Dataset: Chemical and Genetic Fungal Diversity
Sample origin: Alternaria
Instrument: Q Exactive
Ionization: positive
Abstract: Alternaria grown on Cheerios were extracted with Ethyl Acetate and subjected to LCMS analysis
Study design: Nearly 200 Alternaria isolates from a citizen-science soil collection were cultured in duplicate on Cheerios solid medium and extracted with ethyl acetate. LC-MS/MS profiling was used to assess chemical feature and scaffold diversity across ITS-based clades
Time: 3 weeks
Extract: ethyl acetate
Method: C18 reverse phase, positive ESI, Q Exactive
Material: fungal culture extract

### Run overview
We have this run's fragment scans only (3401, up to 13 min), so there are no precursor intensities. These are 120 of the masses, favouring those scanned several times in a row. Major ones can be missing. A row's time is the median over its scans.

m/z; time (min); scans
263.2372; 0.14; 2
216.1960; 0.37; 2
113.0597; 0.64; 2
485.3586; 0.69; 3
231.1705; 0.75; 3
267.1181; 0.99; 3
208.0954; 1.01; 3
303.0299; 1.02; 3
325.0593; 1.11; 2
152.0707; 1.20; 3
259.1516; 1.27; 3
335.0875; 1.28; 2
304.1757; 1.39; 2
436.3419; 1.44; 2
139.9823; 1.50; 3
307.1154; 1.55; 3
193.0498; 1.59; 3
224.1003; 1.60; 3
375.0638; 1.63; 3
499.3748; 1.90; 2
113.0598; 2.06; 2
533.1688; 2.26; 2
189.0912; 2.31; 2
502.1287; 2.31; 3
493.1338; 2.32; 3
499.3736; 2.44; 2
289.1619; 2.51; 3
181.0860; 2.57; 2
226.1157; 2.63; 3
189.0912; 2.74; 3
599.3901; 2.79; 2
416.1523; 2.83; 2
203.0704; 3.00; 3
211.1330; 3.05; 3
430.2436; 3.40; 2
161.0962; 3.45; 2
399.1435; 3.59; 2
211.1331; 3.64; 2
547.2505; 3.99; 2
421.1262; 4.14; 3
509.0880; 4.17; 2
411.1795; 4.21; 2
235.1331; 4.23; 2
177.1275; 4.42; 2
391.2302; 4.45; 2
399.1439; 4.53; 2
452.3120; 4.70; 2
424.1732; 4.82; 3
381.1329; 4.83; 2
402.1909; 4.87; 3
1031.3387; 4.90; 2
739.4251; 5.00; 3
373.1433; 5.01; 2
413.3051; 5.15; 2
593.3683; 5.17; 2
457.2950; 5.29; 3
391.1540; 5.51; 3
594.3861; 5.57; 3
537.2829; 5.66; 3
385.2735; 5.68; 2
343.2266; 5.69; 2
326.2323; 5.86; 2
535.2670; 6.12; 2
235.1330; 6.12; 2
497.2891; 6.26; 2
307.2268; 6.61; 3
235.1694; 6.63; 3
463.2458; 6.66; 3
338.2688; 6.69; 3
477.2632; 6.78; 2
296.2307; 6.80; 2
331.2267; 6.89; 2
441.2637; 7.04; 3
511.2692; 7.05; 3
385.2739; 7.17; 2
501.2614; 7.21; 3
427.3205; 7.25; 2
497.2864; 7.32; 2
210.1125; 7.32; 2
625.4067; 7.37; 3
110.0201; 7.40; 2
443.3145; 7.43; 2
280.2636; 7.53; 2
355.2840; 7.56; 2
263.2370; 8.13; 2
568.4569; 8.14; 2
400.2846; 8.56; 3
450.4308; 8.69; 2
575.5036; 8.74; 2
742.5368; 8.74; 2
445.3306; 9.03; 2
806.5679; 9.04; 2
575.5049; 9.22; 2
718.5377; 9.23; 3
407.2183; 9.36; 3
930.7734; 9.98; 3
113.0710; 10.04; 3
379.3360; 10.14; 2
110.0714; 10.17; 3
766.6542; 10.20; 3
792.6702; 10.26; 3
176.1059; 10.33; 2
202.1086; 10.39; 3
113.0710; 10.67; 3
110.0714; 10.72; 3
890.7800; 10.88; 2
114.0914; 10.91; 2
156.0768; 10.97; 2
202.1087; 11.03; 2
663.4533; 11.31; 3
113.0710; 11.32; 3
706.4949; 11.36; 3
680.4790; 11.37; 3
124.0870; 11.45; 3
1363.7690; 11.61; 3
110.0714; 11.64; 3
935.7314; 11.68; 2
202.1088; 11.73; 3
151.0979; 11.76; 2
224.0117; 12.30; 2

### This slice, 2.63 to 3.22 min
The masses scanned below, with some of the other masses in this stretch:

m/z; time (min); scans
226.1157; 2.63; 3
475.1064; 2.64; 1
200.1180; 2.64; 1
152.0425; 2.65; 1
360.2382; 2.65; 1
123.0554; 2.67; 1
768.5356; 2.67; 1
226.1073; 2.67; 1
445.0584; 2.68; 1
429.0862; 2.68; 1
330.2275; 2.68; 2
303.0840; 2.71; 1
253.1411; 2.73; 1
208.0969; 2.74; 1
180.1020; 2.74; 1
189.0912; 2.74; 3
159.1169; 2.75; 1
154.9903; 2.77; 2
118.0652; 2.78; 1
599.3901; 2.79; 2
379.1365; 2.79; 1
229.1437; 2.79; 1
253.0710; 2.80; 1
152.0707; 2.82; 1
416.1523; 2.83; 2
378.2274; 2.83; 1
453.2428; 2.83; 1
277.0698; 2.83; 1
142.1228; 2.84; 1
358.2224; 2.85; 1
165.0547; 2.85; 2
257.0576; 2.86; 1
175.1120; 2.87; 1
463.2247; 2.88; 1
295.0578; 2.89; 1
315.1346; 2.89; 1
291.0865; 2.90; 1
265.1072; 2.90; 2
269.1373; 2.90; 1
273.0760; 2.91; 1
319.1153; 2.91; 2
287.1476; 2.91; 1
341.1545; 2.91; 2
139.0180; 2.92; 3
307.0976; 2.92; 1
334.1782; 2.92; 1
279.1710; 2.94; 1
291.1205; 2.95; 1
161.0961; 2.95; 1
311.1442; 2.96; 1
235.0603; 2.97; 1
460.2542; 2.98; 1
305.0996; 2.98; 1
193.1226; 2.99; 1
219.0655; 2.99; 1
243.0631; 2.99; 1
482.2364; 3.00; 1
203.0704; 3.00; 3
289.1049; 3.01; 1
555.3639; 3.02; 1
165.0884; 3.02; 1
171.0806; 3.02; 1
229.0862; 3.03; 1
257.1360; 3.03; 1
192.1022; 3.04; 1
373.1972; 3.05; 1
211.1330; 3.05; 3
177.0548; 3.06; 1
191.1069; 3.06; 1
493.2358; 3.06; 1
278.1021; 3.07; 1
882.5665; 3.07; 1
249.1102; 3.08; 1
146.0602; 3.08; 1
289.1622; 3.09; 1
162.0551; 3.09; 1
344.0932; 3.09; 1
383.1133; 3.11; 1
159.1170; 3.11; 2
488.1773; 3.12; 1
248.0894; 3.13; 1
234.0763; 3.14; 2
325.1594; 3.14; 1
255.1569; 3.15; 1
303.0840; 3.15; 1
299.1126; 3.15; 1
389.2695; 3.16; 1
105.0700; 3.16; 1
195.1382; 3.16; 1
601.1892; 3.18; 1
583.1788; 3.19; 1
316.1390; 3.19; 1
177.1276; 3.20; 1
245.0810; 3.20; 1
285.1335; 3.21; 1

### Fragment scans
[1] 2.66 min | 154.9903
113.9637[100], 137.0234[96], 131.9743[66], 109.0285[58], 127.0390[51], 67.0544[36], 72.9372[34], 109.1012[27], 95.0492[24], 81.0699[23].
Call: Likely iron adduct ion: FeC4H7N2O+. Confidence 0.93.

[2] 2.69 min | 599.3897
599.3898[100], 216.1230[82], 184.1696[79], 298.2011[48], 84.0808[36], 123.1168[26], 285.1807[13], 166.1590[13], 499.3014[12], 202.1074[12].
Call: Tentative composition C31H55N2O9+. Confidence 0.67.
Peak assignments: 84.0808 = C5H10N+; 123.1168 = C9H15+; 166.1590 = C11H20N+; 184.1696 = C11H22NO+; 202.1074 = C9H16NO4+; 216.1230 = C10H18NO4+; 285.1807 = C14H25N2O4+; 298.2011 = C16H28NO4+; 499.3014 = C25H43N2O8+; 599.3898 = precursor

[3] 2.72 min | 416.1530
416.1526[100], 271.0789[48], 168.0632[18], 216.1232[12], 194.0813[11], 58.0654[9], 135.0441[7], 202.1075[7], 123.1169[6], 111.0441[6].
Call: Tentative composition C16H27NNaO10+. Confidence 0.63.
Peak assignments: 58.0654 = C3H8N+; 111.0441 = C6H7O2+; 123.1169 = C9H15+; 135.0441 = C8H7O2+; 168.0632 = C6H11NNaO3+; 194.0813 = C10H12NO3+; 202.1075 = C9H16NO4+; 216.1232 = C10H18NO4+; 271.0789 = C10H16NaO7+; 416.1526 = precursor

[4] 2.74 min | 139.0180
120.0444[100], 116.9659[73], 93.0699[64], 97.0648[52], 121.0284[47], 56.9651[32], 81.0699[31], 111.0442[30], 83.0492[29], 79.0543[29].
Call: No confident match or formula.

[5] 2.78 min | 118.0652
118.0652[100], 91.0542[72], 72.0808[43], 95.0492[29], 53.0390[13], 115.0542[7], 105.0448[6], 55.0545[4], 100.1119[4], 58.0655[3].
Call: Tentative composition C8H8N+. Confidence 0.75. Class: Benzene and substituted derivatives.
Peak assignments: 53.0390 = C4H5+ (C4H3N lost); 91.0542 = C7H7+ (HCN lost); 118.0652 = precursor

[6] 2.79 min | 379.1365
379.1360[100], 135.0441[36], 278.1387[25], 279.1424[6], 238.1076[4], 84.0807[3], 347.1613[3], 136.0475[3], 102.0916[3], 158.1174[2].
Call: Low-mass fragments fit 158.1174 C8H16NO2+, 102.0916 C5H12NO+, 84.0807 C5H10N+.

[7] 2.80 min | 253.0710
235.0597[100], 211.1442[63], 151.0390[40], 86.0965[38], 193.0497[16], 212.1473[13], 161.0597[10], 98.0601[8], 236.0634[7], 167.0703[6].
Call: Neutral losses: H2O to 235.0597, C2H4O2 to 193.0497. Low-mass fragments fit 98.0601 C5H8NO+.

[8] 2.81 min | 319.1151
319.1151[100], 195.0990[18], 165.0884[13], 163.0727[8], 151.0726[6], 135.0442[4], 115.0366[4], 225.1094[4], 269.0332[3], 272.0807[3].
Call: The ion is C15H20NaO6+. Confidence 0.95.
Peak assignments: 115.0366 = C3H8NaO3+; 135.0442 = C8H7O2+; 151.0726 = C7H12NaO2+; 163.0727 = C8H12NaO2+; 165.0884 = C8H14NaO2+; 195.0990 = C9H16NaO3+; 319.1151 = precursor

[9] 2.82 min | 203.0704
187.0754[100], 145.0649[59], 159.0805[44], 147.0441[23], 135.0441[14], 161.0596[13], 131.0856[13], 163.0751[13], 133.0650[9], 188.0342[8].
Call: The ion is C12H11O3+. Confidence 0.99.
Peak assignments: 131.0856 = C10H11+ (C2O3 lost); 133.0650 = C9H9O+ (C3H2O2 lost); 135.0441 = C8H7O2+ (C4H4O lost); 145.0649 = C10H9O+ (C2H2O2 lost); 147.0441 = C9H7O2+ (C3H4O lost); 159.0805 = C11H11O+ (CO2 lost); 161.0596 = C10H9O2+ (C2H2O lost)

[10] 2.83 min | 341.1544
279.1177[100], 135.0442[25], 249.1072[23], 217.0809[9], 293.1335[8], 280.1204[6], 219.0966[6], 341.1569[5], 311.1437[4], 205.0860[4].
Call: Tentative composition C11H22N6NaO5+. Confidence 0.69.
Peak assignments: 219.0966 = C7H12N6NaO+; 249.1072 = C8H14N6NaO2+ (C3H8O3 lost); 279.1177 = C9H16N6NaO3+ (C2H6O2 lost); 293.1335 = C10H18N6NaO3+ (CH4O2 lost); 311.1437 = C10H20N6NaO4+ (CH2O lost); 341.1569 = precursor
Possible structures for C11H22N6O5 [M+Na]+ (probability): COCN(CO)c1nc(NCO)nc(N(COC)COC)n1, p=0.06; COCN(CO)c1nc(N(C)CO)nc(N(CO)COC)n1 (in silico), p=0.04; COCNc1nc(N(CO)COC)nc(N(CO)COC)n1, p=0.03; something else, p=0.87

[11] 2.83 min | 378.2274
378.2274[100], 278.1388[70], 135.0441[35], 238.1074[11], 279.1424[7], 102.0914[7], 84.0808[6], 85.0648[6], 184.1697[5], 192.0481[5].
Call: Likely formula C21H31NO5 ([M+H]+, ion C21H32NO5+). Confidence 0.96.
Peak assignments: 84.0808 = C5H10N+; 85.0648 = C5H9O+; 102.0914 = C5H12NO+; 135.0441 = C8H7O2+; 184.1697 = C11H22NO+; 238.1074 = C12H16NO4+; 278.1388 = C15H20NO4+; 378.2274 = precursor

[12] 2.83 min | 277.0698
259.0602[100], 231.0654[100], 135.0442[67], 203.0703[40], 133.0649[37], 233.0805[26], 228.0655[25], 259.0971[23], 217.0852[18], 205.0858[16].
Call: Ranked ion formulas (unconfirmed): C14H13O6+, score 0.89. The first would be C14H12O6 as [M+H]+. Under C14H13O6+: fragments: 259.0602 C14H11O5+, 233.0805 C13H13O4+, 231.0654 C13H11O4+, 205.0858 C12H13O3+, 203.0703 C12H11O3+, 135.0442 C8H7O2+, 133.0649 C9H9O+. Neutral losses: H2O to 259.0602, CO2 to 233.0805, CH2O2 to 231.0654, C2H2O3 to 203.0703.

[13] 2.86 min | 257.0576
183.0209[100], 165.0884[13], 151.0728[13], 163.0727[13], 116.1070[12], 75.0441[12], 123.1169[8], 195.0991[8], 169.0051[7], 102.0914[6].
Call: Tentative composition C13H14KO3+. Another ion of the same compound would help confirm this. Confidence 0.52.
Peak assignments: 75.0441 = C3H7O2+; 169.0051 = C9H6KO+ (C4H8O2 lost); 183.0209 = C10H8KO+ (C3H6O2 lost)

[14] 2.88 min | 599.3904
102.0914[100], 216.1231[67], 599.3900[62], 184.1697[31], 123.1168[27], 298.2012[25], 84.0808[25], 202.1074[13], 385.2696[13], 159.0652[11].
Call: Ranked ion formulas (unconfirmed): C31H55N2O9+, score 0.67. Under C31H55N2O9+: peaks explained: 385.2696 C20H37N2O5+, 298.2012 C16H28NO4+, 216.1231 C10H18NO4+, 202.1074 C9H16NO4+, 184.1697 C11H22NO+, 159.0652 C7H11O4+, 123.1168 C9H15+, 102.0914 C5H12NO+, 84.0808 C5H10N+.

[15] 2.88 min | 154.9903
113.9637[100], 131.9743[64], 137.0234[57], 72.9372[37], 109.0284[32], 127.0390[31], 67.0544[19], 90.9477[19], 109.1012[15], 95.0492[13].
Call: Likely iron adduct ion: FeC4H7N2O+. Confidence 0.93.

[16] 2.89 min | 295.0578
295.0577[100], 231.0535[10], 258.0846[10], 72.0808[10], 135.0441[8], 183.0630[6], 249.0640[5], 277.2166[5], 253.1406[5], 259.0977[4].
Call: Low-mass fragments fit 72.0808 C4H10N+.

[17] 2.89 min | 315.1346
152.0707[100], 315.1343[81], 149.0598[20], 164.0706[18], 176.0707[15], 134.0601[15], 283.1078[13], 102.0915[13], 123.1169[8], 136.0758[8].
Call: Tentative composition C17H19N2O4+. A better scan would help confirm this. Confidence 0.73.
Peak assignments: 102.0915 = C5H12NO+; 123.1169 = C9H15+; 134.0601 = C8H8NO+; 136.0758 = C8H10NO+; 149.0598 = C9H9O2+; 152.0707 = C8H10NO2+; 164.0706 = C9H10NO2+; 176.0707 = C10H10NO2+; 283.1078 = C16H15N2O3+ (CH4O lost); 315.1343 = precursor

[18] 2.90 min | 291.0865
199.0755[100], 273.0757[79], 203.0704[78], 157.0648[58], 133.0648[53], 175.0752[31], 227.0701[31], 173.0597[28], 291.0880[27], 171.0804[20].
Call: Likely formula C15H14O6 ([M+H]+, ion C15H15O6+). Confidence 0.98.
Peak assignments: 133.0648 = C9H9O+; 157.0648 = C11H9O+; 171.0804 = C12H11O+; 173.0597 = C11H9O2+; 175.0752 = C11H11O2+; 199.0755 = C13H11O2+ (C2H4O4 lost); 203.0704 = C12H11O3+ (C3H4O3 lost); 227.0701 = C14H11O3+ (CH2O2 + H2O lost); 273.0757 = C15H13O5+ (H2O lost); 291.0880 = precursor

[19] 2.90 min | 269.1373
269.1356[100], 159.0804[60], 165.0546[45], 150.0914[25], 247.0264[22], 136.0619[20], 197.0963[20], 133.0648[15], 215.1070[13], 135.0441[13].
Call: Low-mass fragments fit 150.0914 C9H12NO+, 136.0619 C5H6N5+.

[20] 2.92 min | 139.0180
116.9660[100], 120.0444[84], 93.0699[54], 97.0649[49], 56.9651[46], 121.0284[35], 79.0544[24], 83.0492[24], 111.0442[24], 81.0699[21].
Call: Unassigned.

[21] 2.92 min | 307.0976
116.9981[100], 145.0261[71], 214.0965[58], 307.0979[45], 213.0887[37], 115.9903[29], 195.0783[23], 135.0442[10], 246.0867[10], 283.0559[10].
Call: Ranked ion formulas (unconfirmed): C14H20NaO4S+, score 0.20.

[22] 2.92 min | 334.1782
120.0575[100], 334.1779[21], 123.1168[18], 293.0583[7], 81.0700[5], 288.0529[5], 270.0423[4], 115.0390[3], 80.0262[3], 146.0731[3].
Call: Likely formula C16H28ClNO4 ([M+H]+, ion C16H29ClNO4+). Confidence 0.76.
Peak assignments: 81.0700 = C6H9+; 120.0575 = C5H11ClN+; 123.1168 = C9H15+; 334.1779 = precursor
Possible structures for C16H28ClNO4 [M+H]+ (probability): CC1(C)CC(OC(=O)CCCC(=O)O)CC(C)(C)N1CCCl (in silico), p=0.14; something else, p=0.86

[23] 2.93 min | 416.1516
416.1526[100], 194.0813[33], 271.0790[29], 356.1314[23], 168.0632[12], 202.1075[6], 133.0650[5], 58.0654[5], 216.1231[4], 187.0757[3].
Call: Tentative composition C16H27NNaO10+. Confidence 0.63.
Peak assignments: 58.0654 = C3H8N+; 133.0650 = C9H9O+; 168.0632 = C6H11NNaO3+; 187.0757 = C12H11O2+; 194.0813 = C10H12NO3+; 202.1075 = C9H16NO4+; 216.1231 = C10H18NO4+; 271.0790 = C10H16NaO7+; 356.1314 = C14H23NNaO8+ (C2H4O2 lost); 416.1526 = precursor

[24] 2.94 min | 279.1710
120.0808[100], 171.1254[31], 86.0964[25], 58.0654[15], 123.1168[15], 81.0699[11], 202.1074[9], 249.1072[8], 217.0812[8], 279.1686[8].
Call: Likely formula C15H22N2O3 ([M+H]+, ion C15H23N2O3+). Confidence 0.99. Class: Carboxylic acids and derivatives.
Peak assignments: 58.0654 = C3H8N+; 81.0699 = C6H9+; 86.0964 = C5H12N+; 120.0808 = C8H10N+; 123.1168 = C9H15+; 279.1686 = precursor

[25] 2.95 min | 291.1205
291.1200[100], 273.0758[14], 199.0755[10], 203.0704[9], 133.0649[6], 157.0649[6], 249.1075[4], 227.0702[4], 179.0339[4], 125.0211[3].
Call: Unknown.

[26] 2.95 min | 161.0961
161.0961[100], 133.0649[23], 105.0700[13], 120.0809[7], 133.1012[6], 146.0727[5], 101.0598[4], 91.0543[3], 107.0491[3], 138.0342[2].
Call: Neutral losses: CO to 133.1012, C2H4 to 133.0649. Low-mass fragments fit 133.1012 C10H13+, 120.0809 C8H10N+, 107.0491 C7H7O+, 105.0700 C8H9+, 91.0543 C7H7+.

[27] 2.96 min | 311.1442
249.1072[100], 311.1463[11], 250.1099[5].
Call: Likely formula C10H20N6O4 ([M+Na]+, ion C10H20N6NaO4+). Another ion of the same compound would help confirm this. Confidence 0.79.
Peak assignments: 249.1072 = C8H14N6NaO2+ (C2H6O2 lost); 311.1463 = precursor

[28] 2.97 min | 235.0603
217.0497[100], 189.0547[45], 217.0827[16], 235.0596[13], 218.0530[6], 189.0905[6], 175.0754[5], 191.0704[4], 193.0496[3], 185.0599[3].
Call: Likely formula C12H10O5 ([M+H]+, ion C12H11O5+). Confidence 0.94.
Peak assignments: 189.0547 = C11H9O3+ (CH2O2 lost); 217.0497 = C12H9O4+ (H2O lost); 235.0596 = precursor
Possible structures for C12H10O5 [M+H]+ (probability): Cc1cc(=O)c2c(CC(=O)O)cc(O)cc2o1, p=0.12; Anhydrobrazilic Acid, COc1ccc2c(=O)c(CC(=O)O)coc2c1, p=0.08; 6-acetyl-5,7-dihydroxy-2-methylchromen-4-one, CC(=O)c1c(O)cc2oc(C)cc(=O)c2c1O, p=0.04; something else, p=0.76

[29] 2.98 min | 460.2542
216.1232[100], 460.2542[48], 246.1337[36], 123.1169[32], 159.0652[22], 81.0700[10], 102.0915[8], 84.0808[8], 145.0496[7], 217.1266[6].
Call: Tentative composition C22H38NO9+. Confidence 0.87.
Peak assignments: 81.0700 = C6H9+; 84.0808 = C5H10N+; 102.0915 = C5H12NO+; 123.1169 = C9H15+; 145.0496 = C6H9O4+; 159.0652 = C7H11O4+; 216.1232 = C10H18NO4+; 246.1337 = C11H20NO5+; 460.2542 = precursor

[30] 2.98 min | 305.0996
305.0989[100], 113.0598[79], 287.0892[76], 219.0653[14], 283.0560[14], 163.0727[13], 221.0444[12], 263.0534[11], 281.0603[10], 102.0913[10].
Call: Tentative composition C14H18NaO6+. Confidence 0.83.
Peak assignments: 113.0598 = C6H9O2+; 163.0727 = C8H12NaO2+; 219.0653 = C12H11O4+; 221.0444 = C11H9O5+; 263.0534 = C11H12NaO6+ (C3H6 lost); 287.0892 = C14H16NaO5+ (H2O lost); 305.0989 = precursor

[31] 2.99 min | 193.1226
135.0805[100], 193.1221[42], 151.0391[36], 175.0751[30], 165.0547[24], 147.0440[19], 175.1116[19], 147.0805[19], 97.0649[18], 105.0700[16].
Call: Likely formula C12H16O2 ([M+H]+, ion C12H17O2+). Confidence 0.87.
Peak assignments: 97.0649 = C6H9O+ (C6H8O lost); 105.0700 = C8H9+ (C4H8O2 lost); 135.0805 = C9H11O+ (C3H6O lost); 147.0805 = C10H11O+ (C2H6O lost); 175.1116 = C12H15O+ (H2O lost); 193.1221 = precursor

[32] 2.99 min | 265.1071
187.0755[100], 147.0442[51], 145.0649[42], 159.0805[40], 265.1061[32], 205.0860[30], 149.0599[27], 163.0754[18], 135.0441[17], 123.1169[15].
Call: The ion is C14H17O5+. Confidence 1.00.
Peak assignments: 135.0441 = C8H7O2+; 145.0649 = C10H9O+; 147.0442 = C9H7O2+; 149.0599 = C9H9O2+; 159.0805 = C11H11O+; 163.0754 = C10H11O2+; 187.0755 = C12H11O2+ (C2H6O3 lost); 205.0860 = C12H13O3+ (C2H4O2 lost); 265.1061 = precursor

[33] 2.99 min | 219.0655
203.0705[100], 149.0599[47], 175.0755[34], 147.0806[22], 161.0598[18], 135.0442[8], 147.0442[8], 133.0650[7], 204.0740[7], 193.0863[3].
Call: Likely formula C12H10O4 ([M+H]+, ion C12H11O4+). Confidence 0.75.
Peak assignments: 133.0650 = C9H9O+ (C3H2O3 lost); 135.0442 = C8H7O2+ (C4H4O2 lost); 147.0442 = C9H7O2+ (C3H4O2 lost); 147.0806 = C10H11O+ (C2O3 lost); 149.0599 = C9H9O2+ (C3H2O2 lost); 161.0598 = C10H9O2+ (C2H2O2 lost); 175.0755 = C11H11O2+ (CO2 lost)

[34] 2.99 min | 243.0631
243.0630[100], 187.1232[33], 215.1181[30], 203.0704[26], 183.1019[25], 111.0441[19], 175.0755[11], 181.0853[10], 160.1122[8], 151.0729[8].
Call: The ion is C12H12NaO4+. Another ion of the same compound would help confirm this.

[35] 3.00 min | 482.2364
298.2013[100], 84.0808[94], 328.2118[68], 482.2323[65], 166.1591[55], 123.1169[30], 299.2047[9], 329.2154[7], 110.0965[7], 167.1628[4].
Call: Ranked ion formulas (unconfirmed): C22H37NNaO9+, score 0.20. Low-mass fragments fit 166.1591 C11H20N+, 123.1169 C9H15+, 110.0965 C7H12N+, 84.0808 C5H10N+.

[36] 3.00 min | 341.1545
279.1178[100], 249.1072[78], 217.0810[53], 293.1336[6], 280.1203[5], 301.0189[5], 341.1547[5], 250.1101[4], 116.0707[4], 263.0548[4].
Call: Likely formula C11H22N6O5 ([M+Na]+, ion C11H22N6NaO5+). Confidence 0.76.
Peak assignments: 249.1072 = C8H14N6NaO2+ (C3H8O3 lost); 279.1178 = C9H16N6NaO3+ (C2H6O2 lost); 293.1336 = C10H18N6NaO3+ (CH4O2 lost); 341.1547 = precursor
Possible structures for C11H22N6O5 [M+Na]+ (probability): COCNc1nc(N(CO)COC)nc(N(CO)COC)n1, p=0.20; COCN(CO)c1nc(NCO)nc(N(COC)COC)n1, p=0.17; something else, p=0.63

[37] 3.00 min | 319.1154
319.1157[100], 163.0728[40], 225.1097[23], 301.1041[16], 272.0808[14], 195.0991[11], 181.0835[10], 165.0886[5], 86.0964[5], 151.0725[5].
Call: Neutral losses: H2O to 301.1041. Low-mass fragments fit 86.0964 C5H12N+.

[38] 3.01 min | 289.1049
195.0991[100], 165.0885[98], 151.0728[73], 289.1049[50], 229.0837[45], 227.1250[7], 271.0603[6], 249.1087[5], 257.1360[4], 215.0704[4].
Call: Likely formula C14H18O5 ([M+Na]+, ion C14H18NaO5+). Confidence 0.87.
Peak assignments: 151.0728 = C7H12NaO2+; 165.0885 = C8H14NaO2+; 215.0704 = C13H11O3+; 229.0837 = C12H14NaO3+ (C2H4O2 lost); 289.1049 = precursor

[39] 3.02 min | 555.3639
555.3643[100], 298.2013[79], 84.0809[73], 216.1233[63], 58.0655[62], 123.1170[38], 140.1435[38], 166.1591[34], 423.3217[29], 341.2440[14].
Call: Likely formula C29H50N2O8 ([M+H]+, ion C29H51N2O8+). Confidence 0.90.
Peak assignments: 58.0655 = C3H8N+; 84.0809 = C5H10N+; 123.1170 = C9H15+; 140.1435 = C9H18N+; 166.1591 = C11H20N+; 216.1233 = C10H18NO4+; 298.2013 = C16H28NO4+; 341.2440 = C18H33N2O4+; 423.3217 = C24H43N2O4+; 555.3643 = precursor

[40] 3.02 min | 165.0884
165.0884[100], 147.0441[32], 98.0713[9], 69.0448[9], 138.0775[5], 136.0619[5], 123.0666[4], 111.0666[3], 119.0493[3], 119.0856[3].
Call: Likely formula C6H8N6 ([M+H]+, ion C6H9N6+). Confidence 0.84.
Peak assignments: 69.0448 = C3H5N2+ (C3H4N4 lost); 98.0713 = C4H8N3+ (C2HN3 lost); 111.0666 = C4H7N4+ (C2H2N2 lost); 123.0666 = C5H7N4+ (CH2N2 lost); 136.0619 = C5H6N5+ (CH3N lost); 138.0775 = C5H8N5+ (HCN lost); 165.0884 = precursor

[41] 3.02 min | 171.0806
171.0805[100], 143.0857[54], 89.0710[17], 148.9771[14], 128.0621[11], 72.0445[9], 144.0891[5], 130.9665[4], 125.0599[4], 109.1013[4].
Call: Likely formula C12H10O ([M+H]+, ion C12H11O+). Confidence 0.84.
Peak assignments: 128.0621 = C10H8+•; 143.0857 = C11H11+ (CO lost); 171.0805 = precursor

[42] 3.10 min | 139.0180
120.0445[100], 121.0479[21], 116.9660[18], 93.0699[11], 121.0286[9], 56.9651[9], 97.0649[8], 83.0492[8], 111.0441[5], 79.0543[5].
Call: Unassigned.

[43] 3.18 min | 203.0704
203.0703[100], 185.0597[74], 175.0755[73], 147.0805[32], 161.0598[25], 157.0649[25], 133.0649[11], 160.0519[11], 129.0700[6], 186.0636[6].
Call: The ion is C12H11O3+. Confidence 1.00.
Peak assignments: 129.0700 = C10H9+ (C2H2O3 lost); 133.0649 = C9H9O+ (C3H2O2 lost); 147.0805 = C10H11O+ (C2O2 lost); 157.0649 = C11H9O+ (CH2O2 lost); 160.0519 = C10H8O2+•; 161.0598 = C10H9O2+ (C2H2O lost); 175.0755 = C11H11O2+ (CO lost); 185.0597 = C12H9O2+ (H2O lost); 203.0703 = precursor

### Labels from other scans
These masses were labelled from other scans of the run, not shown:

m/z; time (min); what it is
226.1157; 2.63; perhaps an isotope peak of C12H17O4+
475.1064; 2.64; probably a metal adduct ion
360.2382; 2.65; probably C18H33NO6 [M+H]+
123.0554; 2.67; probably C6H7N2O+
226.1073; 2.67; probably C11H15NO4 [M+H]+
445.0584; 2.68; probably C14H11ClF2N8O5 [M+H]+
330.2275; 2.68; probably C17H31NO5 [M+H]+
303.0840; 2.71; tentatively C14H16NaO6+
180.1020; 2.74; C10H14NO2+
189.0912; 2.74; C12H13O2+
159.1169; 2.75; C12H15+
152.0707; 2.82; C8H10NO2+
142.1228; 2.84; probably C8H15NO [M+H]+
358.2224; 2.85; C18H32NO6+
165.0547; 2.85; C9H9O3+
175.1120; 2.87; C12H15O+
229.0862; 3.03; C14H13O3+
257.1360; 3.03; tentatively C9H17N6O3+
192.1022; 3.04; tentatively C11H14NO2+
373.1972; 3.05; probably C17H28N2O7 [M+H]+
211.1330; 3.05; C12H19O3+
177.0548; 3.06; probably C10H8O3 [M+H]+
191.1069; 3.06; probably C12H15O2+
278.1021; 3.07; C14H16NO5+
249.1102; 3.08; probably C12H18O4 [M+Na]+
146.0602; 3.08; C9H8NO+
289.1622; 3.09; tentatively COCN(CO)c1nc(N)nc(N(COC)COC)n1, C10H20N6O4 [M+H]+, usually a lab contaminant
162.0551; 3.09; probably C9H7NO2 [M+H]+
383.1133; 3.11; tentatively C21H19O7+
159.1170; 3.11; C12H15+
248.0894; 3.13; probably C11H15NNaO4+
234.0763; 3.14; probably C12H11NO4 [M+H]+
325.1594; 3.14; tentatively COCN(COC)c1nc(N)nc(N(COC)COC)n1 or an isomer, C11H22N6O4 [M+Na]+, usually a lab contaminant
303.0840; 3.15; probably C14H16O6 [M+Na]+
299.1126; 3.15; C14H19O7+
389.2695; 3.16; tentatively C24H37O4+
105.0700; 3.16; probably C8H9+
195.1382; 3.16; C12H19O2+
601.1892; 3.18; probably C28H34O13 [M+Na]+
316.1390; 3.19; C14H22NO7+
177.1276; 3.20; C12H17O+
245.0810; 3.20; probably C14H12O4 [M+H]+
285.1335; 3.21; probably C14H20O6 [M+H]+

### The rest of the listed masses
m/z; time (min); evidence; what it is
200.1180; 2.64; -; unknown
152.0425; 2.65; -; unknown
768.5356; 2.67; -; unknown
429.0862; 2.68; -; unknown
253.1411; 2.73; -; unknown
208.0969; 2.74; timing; probably [M+H-H2O]+ of the molecule that gives 226.1073 (C11H15NO4)
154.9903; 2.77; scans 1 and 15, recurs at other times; probably an iron adduct ion (perhaps background, or a peak's tail)
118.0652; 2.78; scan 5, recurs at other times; tentatively C8H8N+ (perhaps background, or a peak's tail)
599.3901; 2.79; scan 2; tentatively C31H55N2O9+
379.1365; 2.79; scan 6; unknown
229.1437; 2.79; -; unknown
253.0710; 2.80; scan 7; unknown
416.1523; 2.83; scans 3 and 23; tentatively C16H27NNaO10+
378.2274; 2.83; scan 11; probably C21H31NO5 [M+H]+
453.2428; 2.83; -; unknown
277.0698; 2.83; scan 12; unknown
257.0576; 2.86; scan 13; tentatively C13H14KO3+
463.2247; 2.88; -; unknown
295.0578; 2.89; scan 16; unknown
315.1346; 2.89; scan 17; tentatively C17H19N2O4+
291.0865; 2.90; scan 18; probably C15H14O6 [M+H]+
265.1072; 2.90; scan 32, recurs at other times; C14H17O5+ (perhaps background, or a peak's tail)
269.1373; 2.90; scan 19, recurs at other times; unknown (perhaps background, or a peak's tail)
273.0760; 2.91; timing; probably [M+H-H2O]+ of the molecule that gives 291.0865 (C15H14O6)
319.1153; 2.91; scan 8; C15H20NaO6+
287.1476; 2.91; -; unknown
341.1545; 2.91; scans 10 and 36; probably C11H22N6O5 [M+Na]+
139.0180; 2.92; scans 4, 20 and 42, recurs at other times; unknown (perhaps background, or a peak's tail)
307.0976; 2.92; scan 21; unknown
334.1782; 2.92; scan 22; probably C16H28ClNO4 [M+H]+
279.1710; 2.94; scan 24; probably C15H22N2O3 [M+H]+
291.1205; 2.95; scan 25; unknown
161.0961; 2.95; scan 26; unknown
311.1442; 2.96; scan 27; probably C10H20N6O4 [M+Na]+
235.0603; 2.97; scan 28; probably C12H10O5 [M+H]+
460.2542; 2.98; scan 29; tentatively C22H38NO9+
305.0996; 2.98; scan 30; tentatively C14H18NaO6+
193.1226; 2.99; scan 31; probably C12H16O2 [M+H]+
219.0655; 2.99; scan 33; probably C12H10O4 [M+H]+
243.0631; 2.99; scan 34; probably C12H12NaO4+
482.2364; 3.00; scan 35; unknown
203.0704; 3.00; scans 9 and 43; C12H11O3+
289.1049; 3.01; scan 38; probably C14H18O5 [M+Na]+
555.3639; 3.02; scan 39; probably C29H50N2O8 [M+H]+
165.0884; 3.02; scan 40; probably C6H8N6 [M+H]+
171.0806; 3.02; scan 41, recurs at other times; probably C12H10O [M+H]+ (perhaps background, or a peak's tail)
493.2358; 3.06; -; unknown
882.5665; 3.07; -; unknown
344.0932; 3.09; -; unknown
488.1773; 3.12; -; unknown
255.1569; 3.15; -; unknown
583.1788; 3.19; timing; probably [2M+Na]+ of the molecule that gives 303.0840 (C14H16O6)

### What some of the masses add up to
- At 2.67 min, 2 masses probably come from one molecule, C11H15NO4: 226.1073 [M+H]+ and 208.0969 [M+H-H2O]+.
- At 2.90 min, 2 masses probably come from one molecule, C15H14O6: 291.0865 [M+H]+ and 273.0760 [M+H-H2O]+.
- At 3.15 min, 2 masses probably come from one molecule, C14H16O6: 303.0840 [M+Na]+ and 583.1788 [2M+Na]+.